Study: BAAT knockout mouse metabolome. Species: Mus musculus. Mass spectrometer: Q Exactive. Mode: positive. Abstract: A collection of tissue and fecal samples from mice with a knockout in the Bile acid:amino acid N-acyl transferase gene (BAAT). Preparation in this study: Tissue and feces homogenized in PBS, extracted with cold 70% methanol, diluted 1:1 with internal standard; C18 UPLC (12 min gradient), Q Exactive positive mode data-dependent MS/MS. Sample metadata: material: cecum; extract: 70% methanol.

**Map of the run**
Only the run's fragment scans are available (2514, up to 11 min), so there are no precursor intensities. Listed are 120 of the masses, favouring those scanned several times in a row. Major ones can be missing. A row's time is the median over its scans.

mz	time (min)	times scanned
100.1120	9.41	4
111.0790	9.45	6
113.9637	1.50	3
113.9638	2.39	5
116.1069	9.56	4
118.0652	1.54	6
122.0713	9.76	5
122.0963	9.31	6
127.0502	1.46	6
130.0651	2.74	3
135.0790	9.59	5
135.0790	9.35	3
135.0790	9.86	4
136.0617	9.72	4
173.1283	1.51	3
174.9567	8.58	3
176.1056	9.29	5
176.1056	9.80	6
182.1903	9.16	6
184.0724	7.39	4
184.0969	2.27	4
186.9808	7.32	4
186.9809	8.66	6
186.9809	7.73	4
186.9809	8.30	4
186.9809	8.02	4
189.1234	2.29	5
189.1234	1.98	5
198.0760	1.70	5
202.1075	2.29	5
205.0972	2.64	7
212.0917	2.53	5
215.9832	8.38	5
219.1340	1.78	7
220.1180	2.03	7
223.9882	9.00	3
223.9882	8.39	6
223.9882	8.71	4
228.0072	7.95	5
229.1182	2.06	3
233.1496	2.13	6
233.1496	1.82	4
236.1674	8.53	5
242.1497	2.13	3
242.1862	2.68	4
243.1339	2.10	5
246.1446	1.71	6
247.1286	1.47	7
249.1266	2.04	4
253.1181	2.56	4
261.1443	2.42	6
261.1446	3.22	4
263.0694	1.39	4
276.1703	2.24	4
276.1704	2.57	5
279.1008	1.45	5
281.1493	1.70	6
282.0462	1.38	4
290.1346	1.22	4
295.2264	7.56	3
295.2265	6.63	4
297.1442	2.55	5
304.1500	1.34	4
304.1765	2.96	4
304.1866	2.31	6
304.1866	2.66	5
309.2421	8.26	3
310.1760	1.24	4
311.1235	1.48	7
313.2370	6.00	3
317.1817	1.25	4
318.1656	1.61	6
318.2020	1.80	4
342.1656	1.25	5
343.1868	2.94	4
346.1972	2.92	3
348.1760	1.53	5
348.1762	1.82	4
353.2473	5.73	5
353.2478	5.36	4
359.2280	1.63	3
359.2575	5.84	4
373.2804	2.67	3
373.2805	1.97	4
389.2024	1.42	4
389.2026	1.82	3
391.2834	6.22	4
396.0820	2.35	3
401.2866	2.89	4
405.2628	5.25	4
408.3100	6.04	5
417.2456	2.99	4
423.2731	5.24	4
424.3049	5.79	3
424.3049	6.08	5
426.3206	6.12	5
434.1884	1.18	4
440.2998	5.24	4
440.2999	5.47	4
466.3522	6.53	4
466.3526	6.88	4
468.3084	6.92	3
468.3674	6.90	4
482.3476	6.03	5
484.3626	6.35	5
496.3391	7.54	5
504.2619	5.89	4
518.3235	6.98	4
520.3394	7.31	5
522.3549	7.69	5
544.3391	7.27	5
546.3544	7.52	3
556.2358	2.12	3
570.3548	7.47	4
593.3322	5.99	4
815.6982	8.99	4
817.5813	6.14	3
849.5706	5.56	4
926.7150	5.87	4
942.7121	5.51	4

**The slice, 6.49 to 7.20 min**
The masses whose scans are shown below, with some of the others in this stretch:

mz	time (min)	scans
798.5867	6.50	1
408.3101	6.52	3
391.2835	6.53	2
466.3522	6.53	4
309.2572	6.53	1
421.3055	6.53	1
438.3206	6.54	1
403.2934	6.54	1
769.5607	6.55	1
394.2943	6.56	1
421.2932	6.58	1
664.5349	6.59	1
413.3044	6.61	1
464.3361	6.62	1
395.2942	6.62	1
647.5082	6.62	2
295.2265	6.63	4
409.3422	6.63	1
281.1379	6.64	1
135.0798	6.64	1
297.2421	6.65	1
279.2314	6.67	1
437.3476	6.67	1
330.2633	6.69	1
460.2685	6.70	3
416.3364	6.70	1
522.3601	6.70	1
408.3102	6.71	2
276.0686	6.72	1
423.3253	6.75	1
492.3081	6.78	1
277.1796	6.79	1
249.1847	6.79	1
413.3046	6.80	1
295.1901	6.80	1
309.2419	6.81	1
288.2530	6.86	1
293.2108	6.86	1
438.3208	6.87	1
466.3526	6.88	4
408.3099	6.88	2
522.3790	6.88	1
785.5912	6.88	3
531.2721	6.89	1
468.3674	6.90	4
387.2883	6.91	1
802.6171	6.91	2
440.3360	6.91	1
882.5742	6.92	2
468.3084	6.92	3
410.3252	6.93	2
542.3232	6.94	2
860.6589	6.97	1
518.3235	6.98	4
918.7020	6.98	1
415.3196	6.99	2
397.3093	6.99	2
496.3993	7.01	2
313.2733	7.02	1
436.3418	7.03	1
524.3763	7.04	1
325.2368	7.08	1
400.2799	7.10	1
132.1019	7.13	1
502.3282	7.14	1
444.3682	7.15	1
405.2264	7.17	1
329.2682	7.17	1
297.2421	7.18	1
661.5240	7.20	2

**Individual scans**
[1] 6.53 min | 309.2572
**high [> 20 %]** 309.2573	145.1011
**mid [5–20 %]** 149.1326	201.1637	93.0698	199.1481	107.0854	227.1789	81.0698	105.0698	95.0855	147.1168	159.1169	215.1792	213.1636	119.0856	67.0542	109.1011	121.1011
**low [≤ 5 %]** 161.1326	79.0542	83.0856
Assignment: Best ion formula, uncertain: C23H33+. May be an in-source fragment.
Fragment ions:
m/z 67.0542 C5H7+
m/z 79.0542 C6H7+
m/z 81.0698 C6H9+
m/z 83.0856 C6H11+
m/z 93.0698 C7H9+
m/z 95.0855 C7H11+
m/z 105.0698 C8H9+
m/z 107.0854 C8H11+
m/z 109.1011 C8H13+
m/z 119.0856 C9H11+
m/z 121.1011 C9H13+
m/z 145.1011 C11H13+
m/z 147.1168 C11H15+
m/z 149.1326 C11H17+
m/z 159.1169 C12H15+
m/z 161.1326 C12H17+
m/z 199.1481 C15H19+
m/z 201.1637 C15H21+
m/z 213.1636 C16H21+ (C7H12 lost)
m/z 215.1792 C16H23+ (C7H10 lost)
m/z 227.1789 C17H23+ (C6H10 lost)
m/z 309.2573 precursor

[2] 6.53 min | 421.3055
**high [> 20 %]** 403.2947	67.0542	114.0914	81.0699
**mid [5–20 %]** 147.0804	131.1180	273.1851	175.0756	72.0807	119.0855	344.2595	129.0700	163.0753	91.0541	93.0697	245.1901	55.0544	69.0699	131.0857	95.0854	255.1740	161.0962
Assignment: C24H41N2O4+; most likely C24H40N2O4 as [M+H]+. No structure assigned.
Fragment ions:
m/z 55.0544 C4H7+
m/z 67.0542 C5H7+
m/z 69.0699 C5H9+
m/z 72.0807 C4H10N+
m/z 81.0699 C6H9+
m/z 91.0541 C7H7+
m/z 93.0697 C7H9+
m/z 95.0854 C7H11+
m/z 114.0914 C6H12NO+
m/z 119.0855 C9H11+
m/z 129.0700 C10H9+
m/z 131.0857 C10H11+
m/z 131.1180 C6H15N2O+
m/z 147.0804 C10H11O+
m/z 161.0962 C11H13O+
m/z 163.0753 C10H11O2+
m/z 175.0756 C11H11O2+
m/z 245.1901 C17H25O+
m/z 273.1851 C18H25O2+
m/z 344.2595 C22H34NO2+ (C2H7NO2 lost)
m/z 403.2947 C24H39N2O3+ (H2O lost)

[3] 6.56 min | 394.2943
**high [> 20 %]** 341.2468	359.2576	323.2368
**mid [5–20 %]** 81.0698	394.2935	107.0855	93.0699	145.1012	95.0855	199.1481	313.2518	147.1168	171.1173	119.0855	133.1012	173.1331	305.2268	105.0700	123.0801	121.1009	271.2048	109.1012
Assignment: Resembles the [M+NH4]+ spectrum of 3-Dehydrocholic acid (CC(CCC(=O)O)C1CCC2C3C(O)CC4CC(=O)CCC4(C)C3CC(O)C12C, m/z 424.3057); the precursor differs by -CH2O. Ion C23H40NO4+, neutral C23H36O4. Treat the relationship as a lead only.
Fragment ions:
m/z 81.0698 C6H9+
m/z 93.0699 C7H9+
m/z 95.0855 C7H11+
m/z 105.0700 C8H9+
m/z 107.0855 C8H11+
m/z 119.0855 C9H11+
m/z 121.1009 C9H13+
m/z 123.0801 C8H11O+
m/z 133.1012 C10H13+
m/z 145.1012 C11H13+
m/z 147.1168 C11H15+
m/z 171.1173 C13H15+
m/z 173.1331 C13H17+
m/z 199.1481 C15H19+
m/z 305.2268 C23H29+
m/z 323.2368 C23H31O+
m/z 341.2468 C23H33O2+ (2 H2O + NH3 lost)
m/z 394.2935 precursor

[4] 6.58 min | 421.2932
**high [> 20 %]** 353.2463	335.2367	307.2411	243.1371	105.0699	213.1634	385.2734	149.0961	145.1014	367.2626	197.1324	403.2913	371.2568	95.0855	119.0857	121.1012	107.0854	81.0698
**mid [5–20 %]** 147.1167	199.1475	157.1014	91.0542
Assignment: COC(=O)CCC(C)C1CCC2C3C(O)CC4CC(O)CCC4(C)C3CC(=O)C12C or a close isomer (C25H40O5, [M+H]+).
Candidates for C25H40O5 [M+H]+, with the chance of each:
COC(=O)CCC(C)C1CCC2C3C(O)CC4CC(O)CCC4(C)C3CC(=O)C12C (0.34)
COC(=O)CCC(C)C1CCC2C3CCC4CC(O)CCC4(C)C3C(O)C(=O)C12C (0.10)
COC1CCC2(C)C(C1)CC(O)C1C2CC(=O)C2(C)C(C(C)CCC(=O)O)CCC12 (in silico) (0.03)
something else (0.53)
Fragment ions:
m/z 81.0698 C6H9+
m/z 91.0542 C7H7+
m/z 95.0855 C7H11+
m/z 105.0699 C8H9+
m/z 107.0854 C8H11+
m/z 119.0857 C9H11+
m/z 121.1012 C9H13+
m/z 145.1014 C11H13+
m/z 147.1167 C11H15+
m/z 149.0961 C10H13O+
m/z 157.1014 C12H13+
m/z 197.1324 C15H17+
m/z 199.1475 C15H19+
m/z 213.1634 C16H21+
m/z 307.2411 C23H31+
m/z 335.2367 C24H31O+
m/z 353.2463 C24H33O2+
m/z 367.2626 C25H35O2+ (3 H2O lost)
m/z 371.2568 C24H35O3+
m/z 385.2734 C25H37O3+ (2 H2O lost)

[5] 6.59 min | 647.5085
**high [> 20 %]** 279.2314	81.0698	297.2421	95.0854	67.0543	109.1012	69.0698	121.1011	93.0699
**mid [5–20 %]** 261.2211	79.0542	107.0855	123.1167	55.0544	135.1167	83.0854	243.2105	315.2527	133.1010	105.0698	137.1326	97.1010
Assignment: Composition C36H71O9+; not identified further. Another ion of the same compound would help confirm this.
Fragment ions:
m/z 55.0544 C4H7+
m/z 67.0543 C5H7+
m/z 69.0698 C5H9+
m/z 79.0542 C6H7+
m/z 81.0698 C6H9+
m/z 83.0854 C6H11+
m/z 93.0699 C7H9+
m/z 95.0854 C7H11+
m/z 97.1010 C7H13+
m/z 105.0698 C8H9+
m/z 107.0855 C8H11+
m/z 109.1012 C8H13+
m/z 121.1011 C9H13+
m/z 123.1167 C9H15+
m/z 133.1010 C10H13+
m/z 135.1167 C10H15+
m/z 137.1326 C10H17+
m/z 243.2105 C18H27+
m/z 261.2211 C18H29O+
m/z 279.2314 C18H31O2+
m/z 297.2421 C18H33O3+
m/z 315.2527 C18H35O4+

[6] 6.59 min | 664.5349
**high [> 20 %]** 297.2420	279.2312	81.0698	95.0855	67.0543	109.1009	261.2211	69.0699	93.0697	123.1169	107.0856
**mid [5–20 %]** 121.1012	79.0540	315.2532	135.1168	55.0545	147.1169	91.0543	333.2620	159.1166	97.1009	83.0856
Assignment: C36H74NO9+; most likely C36H70O9 as [M+NH4]+. No structure assigned. Likely class: Fatty Acyls.
Fragment ions:
m/z 55.0545 C4H7+
m/z 67.0543 C5H7+
m/z 69.0699 C5H9+
m/z 79.0540 C6H7+
m/z 81.0698 C6H9+
m/z 83.0856 C6H11+
m/z 91.0543 C7H7+
m/z 93.0697 C7H9+
m/z 95.0855 C7H11+
m/z 97.1009 C7H13+
m/z 107.0856 C8H11+
m/z 109.1009 C8H13+
m/z 121.1012 C9H13+
m/z 123.1169 C9H15+
m/z 135.1168 C10H15+
m/z 147.1169 C11H15+
m/z 159.1166 C12H15+
m/z 261.2211 C18H29O+
m/z 279.2312 C18H31O2+
m/z 297.2420 C18H33O3+
m/z 315.2532 C18H35O4+
m/z 333.2620 C18H37O5+

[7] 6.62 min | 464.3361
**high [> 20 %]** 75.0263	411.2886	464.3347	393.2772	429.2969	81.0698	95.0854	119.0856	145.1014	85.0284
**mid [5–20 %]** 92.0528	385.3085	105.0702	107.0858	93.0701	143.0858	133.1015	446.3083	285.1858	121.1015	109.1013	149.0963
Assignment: C27H46NO5+; most likely C27H42O5 as [M+NH4]+. No structure assigned. Likely class: Steroids and steroid derivatives.
Fragment ions:
m/z 81.0698 C6H9+
m/z 85.0284 C4H5O2+
m/z 93.0701 C7H9+
m/z 95.0854 C7H11+
m/z 105.0702 C8H9+
m/z 107.0858 C8H11+
m/z 109.1013 C8H13+
m/z 119.0856 C9H11+
m/z 121.1015 C9H13+
m/z 133.1015 C10H13+
m/z 143.0858 C11H11+
m/z 145.1014 C11H13+
m/z 149.0963 C10H13O+
m/z 385.3085 C26H41O2+ (CH5NO3 lost)
m/z 393.2772 C27H37O2+
m/z 411.2886 C27H39O3+ (2 H2O + NH3 lost)
m/z 464.3347 precursor

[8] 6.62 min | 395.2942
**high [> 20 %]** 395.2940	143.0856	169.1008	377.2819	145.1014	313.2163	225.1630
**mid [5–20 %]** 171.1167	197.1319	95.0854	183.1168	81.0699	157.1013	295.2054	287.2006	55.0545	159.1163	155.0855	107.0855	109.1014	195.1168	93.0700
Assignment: Composition C27H39O2+; not identified further. Likely class: Steroids and steroid derivatives.
Fragment ions:
m/z 55.0545 C4H7+
m/z 81.0699 C6H9+
m/z 93.0700 C7H9+
m/z 95.0854 C7H11+
m/z 107.0855 C8H11+
m/z 109.1014 C8H13+
m/z 143.0856 C11H11+
m/z 145.1014 C11H13+
m/z 155.0855 C12H11+
m/z 157.1013 C12H13+
m/z 159.1163 C12H15+
m/z 169.1008 C13H13+
m/z 171.1167 C13H15+
m/z 183.1168 C14H15+
m/z 195.1168 C15H15+
m/z 197.1319 C15H17+
m/z 225.1630 C17H21+
m/z 287.2006 C19H27O2+
m/z 295.2054 C21H27O+
m/z 313.2163 C21H29O2+ (C6H10 lost)
m/z 395.2940 precursor

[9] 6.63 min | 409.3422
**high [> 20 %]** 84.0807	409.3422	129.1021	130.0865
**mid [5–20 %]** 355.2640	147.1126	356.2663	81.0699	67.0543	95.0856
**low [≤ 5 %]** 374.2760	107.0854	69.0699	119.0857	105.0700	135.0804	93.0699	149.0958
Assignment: C24H45N2O3+; most likely C24H44N2O3 as [M+H]+. No structure assigned. Likely class: Carboxylic acids and derivatives.
Fragment ions:
m/z 67.0543 C5H7+
m/z 81.0699 C6H9+
m/z 84.0807 C5H10N+
m/z 95.0856 C7H11+
m/z 129.1021 C6H13N2O+
m/z 130.0865 C6H12NO2+
m/z 147.1126 C6H15N2O2+
m/z 409.3422 precursor

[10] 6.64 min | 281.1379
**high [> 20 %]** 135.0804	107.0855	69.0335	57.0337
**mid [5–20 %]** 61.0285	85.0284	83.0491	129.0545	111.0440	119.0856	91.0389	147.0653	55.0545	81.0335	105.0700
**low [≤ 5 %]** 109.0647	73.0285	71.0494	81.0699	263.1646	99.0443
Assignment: Composition C15H21O5+; not identified further.
Candidates for C15H22O6 [M+H-H2O]+, with the chance of each:
Cc1ccc(C2OC(CO)C(O)C(C(O)CO)O2)cc1C (0.27)
Cc1ccc(C2OCC(O)C(C(O)C(O)CO)O2)cc1C (0.09)
Cc1ccc(C2OCC(O)C(C(O)C(O)CO)O2)c(C)c1 (0.07)
something else (0.57)
Fragment ions:
m/z 55.0545 C4H7+
m/z 57.0337 C3H5O+
m/z 61.0285 C2H5O2+
m/z 69.0335 C4H5O+
m/z 71.0494 C4H7O+
m/z 73.0285 C3H5O2+
m/z 81.0335 C5H5O+
m/z 83.0491 C5H7O+
m/z 85.0284 C4H5O2+
m/z 91.0389 C3H7O3+
m/z 105.0700 C8H9+
m/z 107.0855 C8H11+
m/z 109.0647 C7H9O+
m/z 111.0440 C6H7O2+
m/z 119.0856 C9H11+
m/z 129.0545 C6H9O3+
m/z 135.0804 C9H11O+
m/z 147.0653 C6H11O4+

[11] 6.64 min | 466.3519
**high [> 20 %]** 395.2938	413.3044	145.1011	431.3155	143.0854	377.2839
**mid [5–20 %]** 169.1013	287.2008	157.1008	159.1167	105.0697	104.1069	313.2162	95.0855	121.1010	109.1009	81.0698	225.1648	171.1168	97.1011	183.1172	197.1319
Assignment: Composition C27H48NO5+; not identified further. Likely class: Steroids and steroid derivatives.
Fragment ions:
m/z 81.0698 C6H9+
m/z 95.0855 C7H11+
m/z 97.1011 C7H13+
m/z 105.0697 C8H9+
m/z 109.1009 C8H13+
m/z 121.1010 C9H13+
m/z 143.0854 C11H11+
m/z 145.1011 C11H13+
m/z 157.1008 C12H13+
m/z 159.1167 C12H15+
m/z 169.1013 C13H13+
m/z 171.1168 C13H15+
m/z 183.1172 C14H15+
m/z 197.1319 C15H17+
m/z 377.2839 C27H37O+
m/z 395.2938 C27H39O2+
m/z 413.3044 C27H41O3+ (2 H2O + NH3 lost)
m/z 431.3155 C27H43O4+ (H2O + NH3 lost)

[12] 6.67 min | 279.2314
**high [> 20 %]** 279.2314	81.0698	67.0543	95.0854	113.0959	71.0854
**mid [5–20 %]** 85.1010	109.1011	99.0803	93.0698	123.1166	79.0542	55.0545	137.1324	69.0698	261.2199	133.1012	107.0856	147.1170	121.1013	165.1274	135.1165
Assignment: Composition C18H31O2+; not identified further. Likely class: Fatty Acyls.
Fragment ions:
m/z 55.0545 C4H7+
m/z 67.0543 C5H7+
m/z 69.0698 C5H9+
m/z 71.0854 C5H11+
m/z 79.0542 C6H7+
m/z 81.0698 C6H9+
m/z 85.1010 C6H13+
m/z 93.0698 C7H9+
m/z 95.0854 C7H11+
m/z 99.0803 C6H11O+
m/z 107.0856 C8H11+
m/z 109.1011 C8H13+
m/z 113.0959 C7H13O+
m/z 121.1013 C9H13+
m/z 123.1166 C9H15+
m/z 133.1012 C10H13+
m/z 135.1165 C10H15+
m/z 137.1324 C10H17+
m/z 147.1170 C11H15+
m/z 165.1274 C11H17O+
m/z 279.2314 precursor

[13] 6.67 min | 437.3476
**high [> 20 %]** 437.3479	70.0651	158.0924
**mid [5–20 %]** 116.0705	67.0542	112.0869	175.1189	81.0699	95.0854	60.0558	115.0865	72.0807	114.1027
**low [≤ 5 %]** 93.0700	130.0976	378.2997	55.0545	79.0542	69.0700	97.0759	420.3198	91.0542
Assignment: C24H45N4O3+; most likely C24H44N4O3 as [M+H]+. No structure assigned. Likely class: Carboxylic acids and derivatives.
Fragment ions:
m/z 55.0545 C4H7+
m/z 67.0542 C5H7+
m/z 69.0700 C5H9+
m/z 70.0651 C4H8N+
m/z 72.0807 C4H10N+
m/z 79.0542 C6H7+
m/z 81.0699 C6H9+
m/z 91.0542 C7H7+
m/z 93.0700 C7H9+
m/z 95.0854 C7H11+
m/z 97.0759 C5H9N2+
m/z 112.0869 C5H10N3+
m/z 114.1027 C5H12N3+
m/z 115.0865 C5H11N2O+
m/z 116.0705 C5H10NO2+
m/z 130.0976 C5H12N3O+
m/z 158.0924 C6H12N3O2+
m/z 175.1189 C6H15N4O2+
m/z 378.2997 C23H40NO3+ (CH5N3 lost)
m/z 437.3479 precursor

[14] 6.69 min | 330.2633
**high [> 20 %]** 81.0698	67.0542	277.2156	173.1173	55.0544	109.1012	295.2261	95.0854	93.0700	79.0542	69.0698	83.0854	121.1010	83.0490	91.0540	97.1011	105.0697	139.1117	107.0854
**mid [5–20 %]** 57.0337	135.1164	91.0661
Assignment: Composition C18H36NO4+; not identified further.
Fragment ions:
m/z 55.0544 C4H7+
m/z 57.0337 C3H5O+
m/z 67.0542 C5H7+
m/z 69.0698 C5H9+
m/z 79.0542 C6H7+
m/z 81.0698 C6H9+
m/z 83.0490 C5H7O+
m/z 83.0854 C6H11+
m/z 91.0540 C7H7+
m/z 93.0700 C7H9+
m/z 95.0854 C7H11+
m/z 97.1011 C7H13+
m/z 105.0697 C8H9+
m/z 107.0854 C8H11+
m/z 109.1012 C8H13+
m/z 121.1010 C9H13+
m/z 135.1164 C10H15+
m/z 139.1117 C9H15O+
m/z 173.1173 C9H17O3+
m/z 277.2156 C18H29O2+ (2 H2O + NH3 lost)
m/z 295.2261 C18H31O3+ (H2O + NH3 lost)

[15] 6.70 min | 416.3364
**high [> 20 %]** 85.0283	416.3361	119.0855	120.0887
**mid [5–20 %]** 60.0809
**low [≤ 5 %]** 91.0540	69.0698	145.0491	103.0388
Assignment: Lipid: CAR 16:0;O (C23H45NO5, [M+H]+).
Fragment ions:
m/z 60.0809 C3H10N+
m/z 85.0283 C4H5O2+
m/z 119.0855 C9H11+
m/z 416.3361 precursor

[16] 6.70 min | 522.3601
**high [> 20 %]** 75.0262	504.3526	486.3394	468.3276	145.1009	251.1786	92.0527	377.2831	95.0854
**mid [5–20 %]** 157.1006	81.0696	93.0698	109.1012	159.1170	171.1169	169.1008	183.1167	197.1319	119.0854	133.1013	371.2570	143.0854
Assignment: Best ion formula, uncertain: C30H52NO4S+.
Fragment ions:
m/z 75.0262 C3H7S+
m/z 81.0696 C6H9+
m/z 92.0527 C3H10NS+
m/z 93.0698 C7H9+
m/z 95.0854 C7H11+
m/z 109.1012 C8H13+
m/z 119.0854 C9H11+
m/z 133.1013 C10H13+
m/z 143.0854 C11H11+
m/z 145.1009 C11H13+
m/z 157.1006 C12H13+
m/z 159.1170 C12H15+
m/z 169.1008 C13H13+
m/z 171.1169 C13H15+
m/z 183.1167 C14H15+
m/z 197.1319 C15H17+
m/z 251.1786 C19H23+
m/z 371.2570 C24H35O3+
m/z 377.2831 C27H37O+
m/z 468.3276 C30H46NOS+ (3 H2O lost)
m/z 486.3394 C30H48NO2S+ (2 H2O lost)

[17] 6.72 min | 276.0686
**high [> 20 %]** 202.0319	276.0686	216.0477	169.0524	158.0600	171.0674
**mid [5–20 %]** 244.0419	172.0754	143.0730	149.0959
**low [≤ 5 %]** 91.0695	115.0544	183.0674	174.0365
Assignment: Composition C14H14NO3S+; not identified further.
Fragment ions:
m/z 158.0600 C10H8NO+
m/z 169.0524 C11H7NO+•
m/z 171.0674 C11H9NO+•
m/z 172.0754 C11H10NO+
m/z 202.0319 C11H8NOS+ (C3H6O2 lost)
m/z 216.0477 C12H10NOS+ (C2H4O2 lost)
m/z 244.0419 C13H10NO2S+ (CH4O lost)
m/z 276.0686 precursor

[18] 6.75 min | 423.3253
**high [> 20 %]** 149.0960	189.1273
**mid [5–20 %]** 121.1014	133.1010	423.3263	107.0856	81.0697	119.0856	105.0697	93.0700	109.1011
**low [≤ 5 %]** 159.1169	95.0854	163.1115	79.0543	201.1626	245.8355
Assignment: Composition C29H43O2+; not identified further.
Fragment ions:
m/z 81.0697 C6H9+
m/z 93.0700 C7H9+
m/z 95.0854 C7H11+
m/z 105.0697 C8H9+
m/z 107.0856 C8H11+
m/z 109.1011 C8H13+
m/z 119.0856 C9H11+
m/z 121.1014 C9H13+
m/z 133.1010 C10H13+
m/z 149.0960 C10H13O+
m/z 159.1169 C12H15+
m/z 189.1273 C13H17O+
m/z 423.3263 precursor

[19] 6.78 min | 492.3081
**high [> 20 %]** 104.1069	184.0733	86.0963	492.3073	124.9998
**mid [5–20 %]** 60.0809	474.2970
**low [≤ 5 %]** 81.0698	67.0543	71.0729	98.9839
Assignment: Level 3: LPC 16:2 | C24H46NO7P | [M+H]+.
Fragment ions:
m/z 60.0809 C3H10N+
m/z 67.0543 C5H7+
m/z 81.0698 C6H9+
m/z 86.0963 C5H12N+
m/z 104.1069 C5H14NO+
m/z 124.9998 C2H6O4P+
m/z 184.0733 C5H15NO4P+
m/z 474.2970 C24H45NO6P+ (H2O lost)
m/z 492.3073 precursor

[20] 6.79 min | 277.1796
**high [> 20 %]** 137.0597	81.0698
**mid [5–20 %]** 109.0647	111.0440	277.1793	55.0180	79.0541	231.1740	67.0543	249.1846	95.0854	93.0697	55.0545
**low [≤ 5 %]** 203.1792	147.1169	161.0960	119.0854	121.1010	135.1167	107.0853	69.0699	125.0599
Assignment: Composition C17H25O3+; not identified further.
Fragment ions:
m/z 55.0180 C3H3O+
m/z 55.0545 C4H7+
m/z 67.0543 C5H7+
m/z 79.0541 C6H7+
m/z 81.0698 C6H9+
m/z 93.0697 C7H9+
m/z 95.0854 C7H11+
m/z 109.0647 C7H9O+
m/z 111.0440 C6H7O2+
m/z 119.0854 C9H11+
m/z 121.1010 C9H13+
m/z 137.0597 C8H9O2+
m/z 147.1169 C11H15+
m/z 161.0960 C11H13O+
m/z 203.1792 C15H23+ (C2H2O3 lost)
m/z 231.1740 C16H23O+ (CH2O2 lost)
m/z 249.1846 C16H25O2+ (CO lost)
m/z 277.1793 precursor

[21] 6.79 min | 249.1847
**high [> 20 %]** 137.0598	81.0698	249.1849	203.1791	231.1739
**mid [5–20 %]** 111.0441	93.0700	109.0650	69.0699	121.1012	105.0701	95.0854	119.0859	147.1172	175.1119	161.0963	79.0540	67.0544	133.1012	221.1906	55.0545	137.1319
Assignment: Composition C16H25O2+; not identified further.
Fragment ions:
m/z 55.0545 C4H7+
m/z 67.0544 C5H7+
m/z 69.0699 C5H9+
m/z 79.0540 C6H7+
m/z 81.0698 C6H9+
m/z 93.0700 C7H9+
m/z 95.0854 C7H11+
m/z 105.0701 C8H9+
m/z 109.0650 C7H9O+
m/z 111.0441 C6H7O2+
m/z 119.0859 C9H11+
m/z 121.1012 C9H13+
m/z 133.1012 C10H13+
m/z 137.0598 C8H9O2+
m/z 137.1319 C10H17+
m/z 147.1172 C11H15+
m/z 161.0963 C11H13O+ (C5H12O lost)
m/z 175.1119 C12H15O+ (C4H10O lost)
m/z 203.1791 C15H23+ (CH2O2 lost)
m/z 221.1906 C15H25O+ (CO lost)
m/z 231.1739 C16H23O+ (H2O lost)
m/z 249.1849 precursor

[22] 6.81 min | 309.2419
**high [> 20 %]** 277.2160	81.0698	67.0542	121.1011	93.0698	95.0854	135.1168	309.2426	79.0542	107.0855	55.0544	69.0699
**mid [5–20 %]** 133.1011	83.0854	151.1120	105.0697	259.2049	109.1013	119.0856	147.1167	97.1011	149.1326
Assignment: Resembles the [M+H]+ spectrum of FA 18:3;O (m/z 295.2268); the precursor differs by +CH2. Ion C19H33O3+, neutral C19H32O3. Probably one more CH2 (methylated form or homolog); the site is not known. The link is tentative.
Fragment ions:
m/z 55.0544 C4H7+
m/z 67.0542 C5H7+
m/z 69.0699 C5H9+
m/z 79.0542 C6H7+
m/z 81.0698 C6H9+
m/z 83.0854 C6H11+
m/z 93.0698 C7H9+
m/z 95.0854 C7H11+
m/z 97.1011 C7H13+
m/z 105.0697 C8H9+
m/z 107.0855 C8H11+
m/z 109.1013 C8H13+
m/z 119.0856 C9H11+
m/z 121.1011 C9H13+
m/z 133.1011 C10H13+
m/z 135.1168 C10H15+
m/z 147.1167 C11H15+
m/z 149.1326 C11H17+
m/z 151.1120 C10H15O+
m/z 259.2049 C18H27O+
m/z 277.2160 C18H29O2+ (CH4O lost)
m/z 309.2426 precursor

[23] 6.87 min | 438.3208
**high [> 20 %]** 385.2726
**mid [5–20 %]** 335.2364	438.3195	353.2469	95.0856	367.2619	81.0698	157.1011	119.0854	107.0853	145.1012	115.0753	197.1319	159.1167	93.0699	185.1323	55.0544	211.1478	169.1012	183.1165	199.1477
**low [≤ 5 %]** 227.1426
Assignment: Composition C25H44NO5+; not identified further. Likely class: Steroids and steroid derivatives.
Fragment ions:
m/z 55.0544 C4H7+
m/z 81.0698 C6H9+
m/z 93.0699 C7H9+
m/z 95.0856 C7H11+
m/z 107.0853 C8H11+
m/z 115.0753 C6H11O2+
m/z 119.0854 C9H11+
m/z 145.1012 C11H13+
m/z 157.1011 C12H13+
m/z 159.1167 C12H15+
m/z 169.1012 C13H13+
m/z 183.1165 C14H15+
m/z 185.1323 C14H17+
m/z 197.1319 C15H17+
m/z 199.1477 C15H19+
m/z 211.1478 C16H19+
m/z 227.1426 C16H19O+
m/z 335.2364 C24H31O+
m/z 353.2469 C24H33O2+
m/z 367.2619 C25H35O2+
m/z 385.2726 C25H37O3+ (2 H2O + NH3 lost)
m/z 438.3195 precursor

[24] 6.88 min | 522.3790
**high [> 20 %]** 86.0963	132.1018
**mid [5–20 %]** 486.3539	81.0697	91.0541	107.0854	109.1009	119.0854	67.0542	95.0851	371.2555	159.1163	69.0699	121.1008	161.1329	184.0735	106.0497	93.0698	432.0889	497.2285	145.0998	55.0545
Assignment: C30H52NO6+; most likely C30H51NO6 as [M+H]+. No structure assigned. Likely class: Steroids and steroid derivatives. This scan alone may not settle the call.
Fragment ions:
m/z 55.0545 C4H7+
m/z 67.0542 C5H7+
m/z 69.0699 C5H9+
m/z 81.0697 C6H9+
m/z 86.0963 C5H12N+
m/z 91.0541 C7H7+
m/z 93.0698 C7H9+
m/z 95.0851 C7H11+
m/z 106.0497 C3H8NO3+
m/z 107.0854 C8H11+
m/z 109.1009 C8H13+
m/z 119.0854 C9H11+
m/z 121.1008 C9H13+
m/z 132.1018 C6H14NO2+
m/z 159.1163 C12H15+
m/z 161.1329 C12H17+

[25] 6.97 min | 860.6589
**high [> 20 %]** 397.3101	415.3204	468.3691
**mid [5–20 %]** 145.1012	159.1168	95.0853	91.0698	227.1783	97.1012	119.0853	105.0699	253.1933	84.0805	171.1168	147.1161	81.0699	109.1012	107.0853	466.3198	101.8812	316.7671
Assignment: Fragments with one fitting formula: 171.1168 C13H15+, 159.1168 C12H15+, 147.1161 C11H15+, 145.1012 C11H13+, 119.0853 C9H11+, 109.1012 C8H13+, 107.0853 C8H11+, 105.0699 C8H9+, 97.1012 C7H13+, 95.0853 C7H11+, 84.0805 C5H10N+, 81.0699 C6H9+.

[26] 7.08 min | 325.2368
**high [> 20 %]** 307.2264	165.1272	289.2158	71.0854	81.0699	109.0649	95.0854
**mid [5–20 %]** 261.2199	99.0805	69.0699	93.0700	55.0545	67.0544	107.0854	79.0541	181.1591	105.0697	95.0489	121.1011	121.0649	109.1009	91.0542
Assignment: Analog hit: FA 18:2;O | [M+H]+ | delta +27.9949 | +CO. Ion C19H33O4+, neutral C19H32O4. The scaffold is a hypothesis.
Fragment ions:
m/z 55.0545 C4H7+
m/z 67.0544 C5H7+
m/z 69.0699 C5H9+
m/z 71.0854 C5H11+
m/z 79.0541 C6H7+
m/z 81.0699 C6H9+
m/z 91.0542 C7H7+
m/z 93.0700 C7H9+
m/z 95.0489 C6H7O+
m/z 95.0854 C7H11+
m/z 99.0805 C6H11O+
m/z 105.0697 C8H9+
m/z 107.0854 C8H11+
m/z 109.0649 C7H9O+
m/z 109.1009 C8H13+
m/z 121.0649 C8H9O+
m/z 121.1011 C9H13+
m/z 165.1272 C11H17O+
m/z 181.1591 C12H21O+
m/z 289.2158 C19H29O2+ (2 H2O lost)
m/z 307.2264 C19H31O3+ (H2O lost)

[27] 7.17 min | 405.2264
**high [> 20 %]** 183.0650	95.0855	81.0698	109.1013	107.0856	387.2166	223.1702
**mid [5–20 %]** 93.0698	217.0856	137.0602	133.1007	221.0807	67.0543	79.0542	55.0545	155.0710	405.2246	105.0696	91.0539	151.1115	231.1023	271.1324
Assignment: Composition C23H33O6+; not identified further.
Fragment ions:
m/z 55.0545 C4H7+
m/z 67.0543 C5H7+
m/z 79.0542 C6H7+
m/z 81.0698 C6H9+
m/z 91.0539 C7H7+
m/z 93.0698 C7H9+
m/z 95.0855 C7H11+
m/z 105.0696 C8H9+
m/z 107.0856 C8H11+
m/z 109.1013 C8H13+
m/z 133.1007 C10H13+
m/z 137.0602 C8H9O2+
m/z 151.1115 C10H15O+
m/z 155.0710 C8H11O3+
m/z 183.0650 C9H11O4+
m/z 217.0856 C13H13O3+
m/z 221.0807 C12H13O4+
m/z 231.1023 C14H15O3+
m/z 271.1324 C17H19O3+
m/z 387.2166 C23H31O5+ (H2O lost)
m/z 405.2246 precursor

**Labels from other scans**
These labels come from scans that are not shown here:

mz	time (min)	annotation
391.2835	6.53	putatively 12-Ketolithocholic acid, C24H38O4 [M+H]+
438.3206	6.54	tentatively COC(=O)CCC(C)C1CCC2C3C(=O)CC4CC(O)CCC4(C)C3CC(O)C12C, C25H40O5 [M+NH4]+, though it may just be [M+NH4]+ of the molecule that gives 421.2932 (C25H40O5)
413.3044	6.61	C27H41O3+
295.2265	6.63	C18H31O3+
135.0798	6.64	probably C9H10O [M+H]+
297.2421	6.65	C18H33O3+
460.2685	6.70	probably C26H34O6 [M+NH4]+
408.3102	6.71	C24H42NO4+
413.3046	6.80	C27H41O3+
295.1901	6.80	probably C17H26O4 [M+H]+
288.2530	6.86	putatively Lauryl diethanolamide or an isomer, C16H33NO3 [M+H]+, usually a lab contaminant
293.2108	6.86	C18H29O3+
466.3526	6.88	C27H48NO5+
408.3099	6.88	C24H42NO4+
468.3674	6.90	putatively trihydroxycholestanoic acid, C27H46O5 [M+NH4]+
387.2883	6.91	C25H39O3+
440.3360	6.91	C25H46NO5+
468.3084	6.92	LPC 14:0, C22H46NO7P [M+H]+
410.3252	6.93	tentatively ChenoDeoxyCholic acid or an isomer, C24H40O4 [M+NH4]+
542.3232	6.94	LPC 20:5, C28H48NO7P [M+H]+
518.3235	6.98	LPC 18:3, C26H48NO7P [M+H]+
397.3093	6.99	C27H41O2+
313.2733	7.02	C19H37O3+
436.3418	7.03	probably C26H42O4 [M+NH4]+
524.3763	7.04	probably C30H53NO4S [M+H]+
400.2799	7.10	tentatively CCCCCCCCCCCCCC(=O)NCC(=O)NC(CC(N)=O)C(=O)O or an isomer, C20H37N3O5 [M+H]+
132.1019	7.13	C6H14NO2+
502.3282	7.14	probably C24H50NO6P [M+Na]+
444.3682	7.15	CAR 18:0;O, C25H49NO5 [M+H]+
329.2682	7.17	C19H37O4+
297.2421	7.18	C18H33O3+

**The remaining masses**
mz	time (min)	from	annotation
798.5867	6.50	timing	probably [2M+NH4]+ of the molecule that gives 391.2835 (putatively 12-Ketolithocholic acid)
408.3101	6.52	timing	probably [M+NH4]+ of the molecule that gives 391.2835 (putatively 12-Ketolithocholic acid)
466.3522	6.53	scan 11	C27H48NO5+
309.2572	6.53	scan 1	tentatively C23H33+
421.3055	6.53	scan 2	probably C24H40N2O4 [M+H]+
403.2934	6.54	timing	probably [M+H-H2O]+ of the molecule that gives 421.3055 (C24H40N2O4)
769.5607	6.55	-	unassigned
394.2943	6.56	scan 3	probably C23H36O4 [M+NH4]+
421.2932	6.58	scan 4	COC(=O)CCC(C)C1CCC2C3C(O)CC4CC(O)CCC4(C)C3CC(=O)C12C or an isomer, C25H40O5 [M+H]+
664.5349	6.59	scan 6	probably C36H70O9 [M+NH4]+
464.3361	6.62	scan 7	probably C27H42O5 [M+NH4]+
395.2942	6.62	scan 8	C27H39O2+
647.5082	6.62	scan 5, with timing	probably [M+H]+ of the molecule that gives 664.5349 (C36H70O9)
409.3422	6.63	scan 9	probably C24H44N2O3 [M+H]+
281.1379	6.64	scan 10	C15H21O5+
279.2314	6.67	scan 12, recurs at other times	C18H31O2+ (perhaps background, or a peak's tail)
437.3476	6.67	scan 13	probably C24H44N4O3 [M+H]+
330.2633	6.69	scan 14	C18H36NO4+
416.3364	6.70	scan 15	CAR 16:0;O, C23H45NO5 [M+H]+
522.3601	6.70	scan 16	tentatively C30H52NO4S+
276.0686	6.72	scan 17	C14H14NO3S+
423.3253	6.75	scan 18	C29H43O2+
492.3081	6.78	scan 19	LPC 16:2, C24H46NO7P [M+H]+
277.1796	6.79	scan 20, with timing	probably [M+H-H2O]+ of the molecule that gives 295.1901 (C17H26O4)
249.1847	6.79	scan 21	C16H25O2+
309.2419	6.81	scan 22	probably C19H32O3 [M+H]+
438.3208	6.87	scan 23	C25H44NO5+
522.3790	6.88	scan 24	probably C30H51NO6 [M+H]+
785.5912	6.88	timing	probably [2M+H]+ of the molecule that gives 410.3252 (tentatively ChenoDeoxyCholic acid or an isomer)
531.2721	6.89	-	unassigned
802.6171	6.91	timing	probably [2M+NH4]+ of the molecule that gives 410.3252 (tentatively ChenoDeoxyCholic acid or an isomer)
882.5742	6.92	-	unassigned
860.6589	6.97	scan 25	unassigned
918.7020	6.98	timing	probably [2M+NH4]+ of the molecule that gives 468.3674 (putatively trihydroxycholestanoic acid)
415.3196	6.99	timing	probably [M+H-2H2O]+ of the molecule that gives 468.3674 (putatively trihydroxycholestanoic acid)
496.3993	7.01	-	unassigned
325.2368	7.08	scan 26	probably C19H32O4 [M+H]+
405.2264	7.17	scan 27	C23H33O6+
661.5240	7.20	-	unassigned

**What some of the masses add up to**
- At 6.53 min, 3 masses probably come from one molecule, putatively 12-Ketolithocholic acid (C24H38O4): 391.2835 [M+H]+, 408.3101 [M+NH4]+ and 798.5867 [2M+NH4]+.
- At 6.53 min, 2 masses probably come from one molecule, C24H40N2O4: 421.3055 [M+H]+ and 403.2934 [M+H-H2O]+.
- At 6.59 min, 2 masses probably come from one molecule, C36H70O9: 664.5349 [M+NH4]+ and 647.5082 [M+H]+.
- At 6.80 min, 2 masses probably come from one molecule, C17H26O4: 295.1901 [M+H]+ and 277.1796 [M+H-H2O]+.
- At 6.90 min, 3 masses probably come from one molecule, putatively trihydroxycholestanoic acid (C27H46O5): 468.3674 [M+NH4]+, 415.3196 [M+H-2H2O]+ and 918.7020 [2M+NH4]+.
- At 6.93 min, 3 masses probably come from one molecule, tentatively ChenoDeoxyCholic acid or an isomer (C24H40O4): 410.3252 [M+NH4]+, 785.5912 [2M+H]+ and 802.6171 [2M+NH4]+.